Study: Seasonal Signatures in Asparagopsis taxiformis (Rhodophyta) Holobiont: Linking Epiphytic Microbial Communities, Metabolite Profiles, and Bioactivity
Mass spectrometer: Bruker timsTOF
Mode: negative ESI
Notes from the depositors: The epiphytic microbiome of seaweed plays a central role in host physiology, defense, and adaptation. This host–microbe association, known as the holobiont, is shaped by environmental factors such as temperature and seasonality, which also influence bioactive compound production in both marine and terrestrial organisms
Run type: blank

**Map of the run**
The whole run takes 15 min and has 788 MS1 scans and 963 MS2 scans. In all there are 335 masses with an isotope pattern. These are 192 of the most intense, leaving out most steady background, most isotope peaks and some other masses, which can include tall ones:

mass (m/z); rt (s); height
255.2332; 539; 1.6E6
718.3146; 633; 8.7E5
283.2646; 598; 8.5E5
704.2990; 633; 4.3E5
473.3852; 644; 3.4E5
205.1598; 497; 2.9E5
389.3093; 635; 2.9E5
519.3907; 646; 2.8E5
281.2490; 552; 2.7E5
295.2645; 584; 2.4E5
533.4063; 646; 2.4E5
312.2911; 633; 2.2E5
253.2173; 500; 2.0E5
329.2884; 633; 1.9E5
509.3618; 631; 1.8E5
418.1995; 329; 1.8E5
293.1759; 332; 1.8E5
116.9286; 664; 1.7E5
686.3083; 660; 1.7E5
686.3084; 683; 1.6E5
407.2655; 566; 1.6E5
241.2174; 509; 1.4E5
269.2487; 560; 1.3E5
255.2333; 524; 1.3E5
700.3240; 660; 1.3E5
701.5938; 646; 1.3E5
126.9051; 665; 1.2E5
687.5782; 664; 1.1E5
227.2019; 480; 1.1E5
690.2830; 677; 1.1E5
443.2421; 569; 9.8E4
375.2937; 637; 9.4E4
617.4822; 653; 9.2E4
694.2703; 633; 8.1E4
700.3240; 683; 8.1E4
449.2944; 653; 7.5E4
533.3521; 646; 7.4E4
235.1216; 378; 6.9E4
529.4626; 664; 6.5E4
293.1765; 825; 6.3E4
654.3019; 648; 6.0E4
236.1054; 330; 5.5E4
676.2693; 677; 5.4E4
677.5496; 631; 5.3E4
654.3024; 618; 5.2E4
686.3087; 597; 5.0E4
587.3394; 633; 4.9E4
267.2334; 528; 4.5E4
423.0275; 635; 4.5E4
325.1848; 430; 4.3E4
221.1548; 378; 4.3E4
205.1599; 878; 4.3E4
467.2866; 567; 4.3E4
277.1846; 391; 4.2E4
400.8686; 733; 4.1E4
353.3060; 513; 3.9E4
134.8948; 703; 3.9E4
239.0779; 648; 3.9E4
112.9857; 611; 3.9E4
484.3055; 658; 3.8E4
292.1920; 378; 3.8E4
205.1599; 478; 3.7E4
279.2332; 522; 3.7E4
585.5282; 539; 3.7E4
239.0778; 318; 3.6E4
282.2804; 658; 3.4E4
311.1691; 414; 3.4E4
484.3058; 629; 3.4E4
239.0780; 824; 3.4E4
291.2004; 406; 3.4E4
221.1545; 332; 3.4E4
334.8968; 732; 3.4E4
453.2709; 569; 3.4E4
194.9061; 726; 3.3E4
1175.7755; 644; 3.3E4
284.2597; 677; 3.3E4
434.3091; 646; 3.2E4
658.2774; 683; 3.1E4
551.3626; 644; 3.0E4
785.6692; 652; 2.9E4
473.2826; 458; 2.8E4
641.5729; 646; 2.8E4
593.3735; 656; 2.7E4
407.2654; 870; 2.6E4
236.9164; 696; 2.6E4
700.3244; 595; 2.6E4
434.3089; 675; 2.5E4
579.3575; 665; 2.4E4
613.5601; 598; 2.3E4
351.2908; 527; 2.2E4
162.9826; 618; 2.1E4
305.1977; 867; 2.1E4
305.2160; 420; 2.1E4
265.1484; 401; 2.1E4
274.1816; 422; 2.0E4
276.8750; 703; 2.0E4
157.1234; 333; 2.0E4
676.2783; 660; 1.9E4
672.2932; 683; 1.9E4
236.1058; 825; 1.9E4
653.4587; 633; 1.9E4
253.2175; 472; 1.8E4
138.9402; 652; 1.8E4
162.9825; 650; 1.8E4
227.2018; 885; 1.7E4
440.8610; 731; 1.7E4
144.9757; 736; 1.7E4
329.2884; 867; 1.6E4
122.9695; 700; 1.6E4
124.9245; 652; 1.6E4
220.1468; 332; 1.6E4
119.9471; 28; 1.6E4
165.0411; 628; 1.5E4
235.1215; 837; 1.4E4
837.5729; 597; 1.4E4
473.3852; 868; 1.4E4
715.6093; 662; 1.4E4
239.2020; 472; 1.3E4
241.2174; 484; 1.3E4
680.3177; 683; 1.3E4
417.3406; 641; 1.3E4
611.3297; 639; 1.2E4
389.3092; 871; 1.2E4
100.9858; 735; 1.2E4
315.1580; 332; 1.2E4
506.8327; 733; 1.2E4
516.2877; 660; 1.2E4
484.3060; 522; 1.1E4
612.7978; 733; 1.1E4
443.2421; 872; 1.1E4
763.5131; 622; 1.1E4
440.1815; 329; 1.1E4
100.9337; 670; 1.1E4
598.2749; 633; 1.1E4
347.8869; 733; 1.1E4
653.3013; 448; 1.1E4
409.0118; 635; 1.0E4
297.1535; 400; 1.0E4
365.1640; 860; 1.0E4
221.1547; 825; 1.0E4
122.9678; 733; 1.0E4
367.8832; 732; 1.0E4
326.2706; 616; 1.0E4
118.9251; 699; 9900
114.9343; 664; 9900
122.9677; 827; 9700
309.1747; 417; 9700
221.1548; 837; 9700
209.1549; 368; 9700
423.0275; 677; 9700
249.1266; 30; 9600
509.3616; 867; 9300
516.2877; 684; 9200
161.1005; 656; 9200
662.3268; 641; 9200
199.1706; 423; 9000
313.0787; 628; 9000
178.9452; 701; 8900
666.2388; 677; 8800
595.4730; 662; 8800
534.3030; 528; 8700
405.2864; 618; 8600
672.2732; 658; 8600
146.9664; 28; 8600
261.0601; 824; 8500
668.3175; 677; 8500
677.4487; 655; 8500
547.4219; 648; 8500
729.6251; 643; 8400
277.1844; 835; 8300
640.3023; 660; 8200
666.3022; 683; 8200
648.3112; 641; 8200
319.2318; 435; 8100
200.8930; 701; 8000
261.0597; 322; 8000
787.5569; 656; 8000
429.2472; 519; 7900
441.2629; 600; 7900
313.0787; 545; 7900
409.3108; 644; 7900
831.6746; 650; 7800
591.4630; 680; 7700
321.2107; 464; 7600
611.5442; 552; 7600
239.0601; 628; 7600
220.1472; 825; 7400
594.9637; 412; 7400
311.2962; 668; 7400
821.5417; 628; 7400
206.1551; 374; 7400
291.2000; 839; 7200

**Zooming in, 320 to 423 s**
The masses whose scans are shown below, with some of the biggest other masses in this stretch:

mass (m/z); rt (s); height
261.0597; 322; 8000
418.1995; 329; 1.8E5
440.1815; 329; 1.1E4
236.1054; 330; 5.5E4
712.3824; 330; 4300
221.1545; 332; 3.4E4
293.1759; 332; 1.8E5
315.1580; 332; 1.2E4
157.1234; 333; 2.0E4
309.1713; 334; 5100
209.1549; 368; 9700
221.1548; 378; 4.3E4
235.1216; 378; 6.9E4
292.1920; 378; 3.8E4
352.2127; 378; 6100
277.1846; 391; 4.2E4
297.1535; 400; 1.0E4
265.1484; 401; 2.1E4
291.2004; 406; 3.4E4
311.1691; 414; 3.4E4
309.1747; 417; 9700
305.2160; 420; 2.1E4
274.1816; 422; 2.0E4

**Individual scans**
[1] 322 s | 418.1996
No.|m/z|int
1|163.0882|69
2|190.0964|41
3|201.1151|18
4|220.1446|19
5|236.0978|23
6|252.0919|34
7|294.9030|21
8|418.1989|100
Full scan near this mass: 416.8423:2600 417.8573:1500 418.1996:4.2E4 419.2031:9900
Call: C22H24N7O2-; most likely C22H25N7O2 as [M-H]-. No structure assigned. Confidence 0.71.
Peak formulas, by exact mass: 418.1989 C22H24N7O2- precursor; 220.1446 C10H16N6-•; 201.1151 C11H13N4-; 190.0964 C8H10N6-•; 163.0882 C9H11N2O-

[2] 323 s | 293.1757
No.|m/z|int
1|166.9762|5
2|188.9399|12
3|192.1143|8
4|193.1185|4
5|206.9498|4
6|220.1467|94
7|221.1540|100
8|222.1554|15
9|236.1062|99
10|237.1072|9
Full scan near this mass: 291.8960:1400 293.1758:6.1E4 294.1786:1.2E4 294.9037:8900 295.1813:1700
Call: [M-H]- of C17H26O4; a weak lead is CC(C)(C)C1=CC(O)(CCC(=O)O)C=C(C(C)(C)C)C1=O or something close to it. Confidence 0.51.
Ranked candidates for C17H26O4 [M-H]-: CC(C)(C)C1=CC(O)(CCC(=O)O)C=C(C(C)(C)C)C1=O, p=0.44; 2-(3,5-ditert-butyl-4-hydroxyphenoxy)propanoic acid, CC(Oc1cc(C(C)(C)C)c(O)c(C(C)(C)C)c1)C(=O)O, p=0.10; something else, p=0.46
Peak formulas, by exact mass: 236.1062 C13H16O4-•; 221.1540 C14H21O2-; 220.1467 C14H20O2-•

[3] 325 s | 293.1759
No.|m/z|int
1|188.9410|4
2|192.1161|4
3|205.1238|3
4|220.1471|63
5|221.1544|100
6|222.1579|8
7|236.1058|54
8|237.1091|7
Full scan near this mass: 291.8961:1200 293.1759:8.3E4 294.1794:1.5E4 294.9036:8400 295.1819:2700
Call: [M-H]- of C17H26O4; a weak lead is CC(C)(C)C1=CC(O)(CCC(=O)O)C=C(C(C)(C)C)C1=O or something close to it. Confidence 0.51. Class: Prenol lipids.
Ranked candidates for C17H26O4 [M-H]-: CC(C)(C)C1=CC(O)(CCC(=O)O)C=C(C(C)(C)C)C1=O, p=0.44; 2-(3,5-ditert-butyl-4-hydroxyphenoxy)propanoic acid, CC(Oc1cc(C(C)(C)C)c(O)c(C(C)(C)C)c1)C(=O)O, p=0.10; something else, p=0.46
Peak formulas, by exact mass: 236.1058 C13H16O4-•; 221.1544 C14H21O2-; 220.1471 C14H20O2-•

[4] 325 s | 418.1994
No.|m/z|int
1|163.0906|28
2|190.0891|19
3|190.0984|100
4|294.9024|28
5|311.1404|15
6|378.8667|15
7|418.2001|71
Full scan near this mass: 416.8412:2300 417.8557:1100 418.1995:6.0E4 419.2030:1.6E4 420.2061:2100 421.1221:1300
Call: Tentative composition C22H24N7O2-. A better scan would help confirm this.

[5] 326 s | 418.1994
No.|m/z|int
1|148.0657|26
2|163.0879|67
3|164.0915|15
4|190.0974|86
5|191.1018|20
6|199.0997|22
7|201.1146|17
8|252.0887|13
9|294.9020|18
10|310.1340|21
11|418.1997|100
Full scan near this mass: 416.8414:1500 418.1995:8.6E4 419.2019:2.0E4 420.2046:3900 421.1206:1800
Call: C22H24N7O2-; most likely C22H25N7O2 as [M-H]-. No structure assigned. Confidence 0.76.
Peak formulas, by exact mass: 418.1997 C22H24N7O2- precursor; 252.0887 C13H10N5O-; 201.1146 C11H13N4-; 199.0997 C11H11N4-; 190.0974 C8H10N6-•; 163.0879 C9H11N2O-

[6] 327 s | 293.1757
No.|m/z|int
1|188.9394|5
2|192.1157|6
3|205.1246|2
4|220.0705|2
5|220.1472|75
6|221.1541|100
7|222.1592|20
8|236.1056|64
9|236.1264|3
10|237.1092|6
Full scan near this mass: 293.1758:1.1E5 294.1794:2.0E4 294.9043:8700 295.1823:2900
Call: [M-H]- of C17H26O4; a weak lead is CC(C)(C)C1=CC(O)(CCC(=O)O)C=C(C(C)(C)C)C1=O or something close to it. Confidence 0.51.
Ranked candidates for C17H26O4 [M-H]-: CC(C)(C)C1=CC(O)(CCC(=O)O)C=C(C(C)(C)C)C1=O, p=0.44; 2-(3,5-ditert-butyl-4-hydroxyphenoxy)propanoic acid, CC(Oc1cc(C(C)(C)C)c(O)c(C(C)(C)C)c1)C(=O)O, p=0.10; something else, p=0.46
Peak formulas, by exact mass: 236.1056 C13H16O4-•; 221.1541 C14H21O2-; 220.1472 C14H20O2-•

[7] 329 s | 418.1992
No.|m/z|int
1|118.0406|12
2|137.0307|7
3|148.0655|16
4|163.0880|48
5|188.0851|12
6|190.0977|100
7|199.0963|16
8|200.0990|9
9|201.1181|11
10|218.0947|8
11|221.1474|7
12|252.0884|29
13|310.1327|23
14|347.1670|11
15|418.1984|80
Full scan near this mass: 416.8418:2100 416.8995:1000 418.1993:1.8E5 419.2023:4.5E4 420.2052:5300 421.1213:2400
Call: C22H24N7O2-; most likely C22H25N7O2 as [M-H]-. No structure assigned. Confidence 0.74.
Peak formulas, by exact mass: 418.1984 C22H24N7O2- precursor; 252.0884 C13H10N5O-; 188.0851 C12H12O2-•; 163.0880 C9H11N2O-; 118.0406 C6H4N3-

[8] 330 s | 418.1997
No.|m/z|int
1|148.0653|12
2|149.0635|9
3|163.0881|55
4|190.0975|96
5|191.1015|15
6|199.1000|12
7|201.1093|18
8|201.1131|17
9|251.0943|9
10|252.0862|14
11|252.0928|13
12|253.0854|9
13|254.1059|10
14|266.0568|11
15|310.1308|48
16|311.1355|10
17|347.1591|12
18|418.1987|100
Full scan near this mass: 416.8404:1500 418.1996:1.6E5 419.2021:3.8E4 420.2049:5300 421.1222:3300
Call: C22H24N7O2-; most likely C22H25N7O2 as [M-H]-. No structure assigned. Confidence 0.73.
Peak formulas, by exact mass: 418.1987 C22H24N7O2- precursor; 310.1308 C16H16N5O2-; 253.0854 C12H9N6O-; 251.0943 C14H11N4O-; 190.0975 C8H10N6-•; 163.0881 C9H11N2O-

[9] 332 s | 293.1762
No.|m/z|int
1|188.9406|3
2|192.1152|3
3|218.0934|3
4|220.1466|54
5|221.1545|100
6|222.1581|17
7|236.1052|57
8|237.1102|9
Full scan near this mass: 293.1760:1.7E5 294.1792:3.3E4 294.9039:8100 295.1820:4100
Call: [M-H]- of C17H26O4; a weak lead is CC(C)(C)C1=CC(O)(CCC(=O)O)C=C(C(C)(C)C)C1=O or something close to it. Confidence 0.51.
Ranked candidates for C17H26O4 [M-H]-: CC(C)(C)C1=CC(O)(CCC(=O)O)C=C(C(C)(C)C)C1=O, p=0.44; 2-(3,5-ditert-butyl-4-hydroxyphenoxy)propanoic acid, CC(Oc1cc(C(C)(C)C)c(O)c(C(C)(C)C)c1)C(=O)O, p=0.10; something else, p=0.46
Peak formulas, by exact mass: 236.1052 C13H16O4-•; 221.1545 C14H21O2-; 220.1466 C14H20O2-•

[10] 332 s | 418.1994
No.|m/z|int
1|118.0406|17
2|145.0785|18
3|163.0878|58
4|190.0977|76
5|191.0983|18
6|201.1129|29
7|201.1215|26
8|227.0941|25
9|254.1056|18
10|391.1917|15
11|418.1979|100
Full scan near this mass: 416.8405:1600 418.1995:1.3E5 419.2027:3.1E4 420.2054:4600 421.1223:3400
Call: C22H24N7O2-; most likely C22H25N7O2 as [M-H]-. No structure assigned. A better scan would help confirm this. Confidence 0.71.
Peak formulas, by exact mass: 418.1979 C22H24N7O2- precursor; 254.1056 C13H12N5O-; 227.0941 C12H11N4O-; 163.0878 C9H11N2O-; 118.0406 C6H4N3-

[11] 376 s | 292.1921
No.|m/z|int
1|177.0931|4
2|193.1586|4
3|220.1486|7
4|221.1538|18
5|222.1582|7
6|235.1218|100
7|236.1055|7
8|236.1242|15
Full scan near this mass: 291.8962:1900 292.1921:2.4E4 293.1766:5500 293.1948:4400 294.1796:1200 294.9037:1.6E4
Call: Ranked ion formulas (unconfirmed): C17H26NO3-, score 0.44.

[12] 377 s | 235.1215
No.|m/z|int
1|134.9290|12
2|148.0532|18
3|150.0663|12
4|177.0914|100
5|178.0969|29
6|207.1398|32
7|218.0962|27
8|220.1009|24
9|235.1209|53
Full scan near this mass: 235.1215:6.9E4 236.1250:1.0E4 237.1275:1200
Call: Tentative composition C11H15N4O2-. A better scan would help confirm this.

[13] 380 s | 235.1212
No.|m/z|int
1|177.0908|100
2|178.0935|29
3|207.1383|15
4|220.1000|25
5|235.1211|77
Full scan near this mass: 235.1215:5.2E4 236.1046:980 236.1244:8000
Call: Tentative composition C11H15N4O2-. A better scan would help confirm this. Confidence 0.77.
Peak formulas, by exact mass: 235.1211 C11H15N4O2- precursor; 177.0908 C9H11N3O-•

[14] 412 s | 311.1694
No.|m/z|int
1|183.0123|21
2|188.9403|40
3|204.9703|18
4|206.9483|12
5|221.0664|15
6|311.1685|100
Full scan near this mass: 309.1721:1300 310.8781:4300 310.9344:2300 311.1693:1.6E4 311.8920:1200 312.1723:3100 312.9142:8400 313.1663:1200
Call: The ion is C17H27O3S-. A better scan would help confirm this.

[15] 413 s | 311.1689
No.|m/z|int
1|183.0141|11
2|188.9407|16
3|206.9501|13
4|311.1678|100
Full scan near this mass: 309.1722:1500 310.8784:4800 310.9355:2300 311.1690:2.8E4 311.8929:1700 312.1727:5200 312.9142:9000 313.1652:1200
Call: The ion is C17H27O3S-. A better scan would help confirm this.

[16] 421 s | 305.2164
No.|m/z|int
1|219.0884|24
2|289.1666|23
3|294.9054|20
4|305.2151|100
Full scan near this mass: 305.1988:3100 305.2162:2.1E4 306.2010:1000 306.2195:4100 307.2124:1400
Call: Tentative composition C16H33O3S-. This ion alone may not settle the call.

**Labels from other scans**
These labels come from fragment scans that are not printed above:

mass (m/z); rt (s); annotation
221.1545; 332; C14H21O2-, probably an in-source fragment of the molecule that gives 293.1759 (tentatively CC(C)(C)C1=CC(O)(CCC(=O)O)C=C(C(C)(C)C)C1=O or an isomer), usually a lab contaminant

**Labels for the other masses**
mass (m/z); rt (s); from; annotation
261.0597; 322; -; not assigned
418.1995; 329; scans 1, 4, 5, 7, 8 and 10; probably C22H25N7O2 [M-H]-
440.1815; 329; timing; probably [M+Na-2H]- of the molecule that gives 418.1995 (C22H25N7O2)
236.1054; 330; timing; probably an in-source fragment of the molecule that gives 293.1759 (tentatively CC(C)(C)C1=CC(O)(CCC(=O)O)C=C(C(C)(C)C)C1=O or an isomer), usually a lab contaminant
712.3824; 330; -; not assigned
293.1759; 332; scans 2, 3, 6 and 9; tentatively CC(C)(C)C1=CC(O)(CCC(=O)O)C=C(C(C)(C)C)C1=O or an isomer, C17H26O4 [M-H]-, usually a lab contaminant
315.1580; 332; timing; probably [M+Na-2H]- of the molecule that gives 293.1759 (tentatively CC(C)(C)C1=CC(O)(CCC(=O)O)C=C(C(C)(C)C)C1=O or an isomer), usually a lab contaminant
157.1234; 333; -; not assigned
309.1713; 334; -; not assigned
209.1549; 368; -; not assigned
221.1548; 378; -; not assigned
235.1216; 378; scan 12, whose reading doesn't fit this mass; not assigned
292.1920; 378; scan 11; not assigned
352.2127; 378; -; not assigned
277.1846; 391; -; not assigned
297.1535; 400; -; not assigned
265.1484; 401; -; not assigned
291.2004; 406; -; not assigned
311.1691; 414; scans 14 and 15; probably C17H27O3S-
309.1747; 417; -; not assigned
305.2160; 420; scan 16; tentatively C16H33O3S-
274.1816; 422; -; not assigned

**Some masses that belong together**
- At 329 s, 2 masses probably come from one molecule, C22H25N7O2: 418.1995 [M-H]- and 440.1815 [M+Na-2H]-.
- At 332 s, 4 masses probably come from one molecule, tentatively CC(C)(C)C1=CC(O)(CCC(=O)O)C=C(C(C)(C)C)C1=O or an isomer (C17H26O4), usually a lab contaminant: 293.1759 [M-H]-, 315.1580 [M+Na-2H]-, 221.1545 fragment and 236.1054 fragment.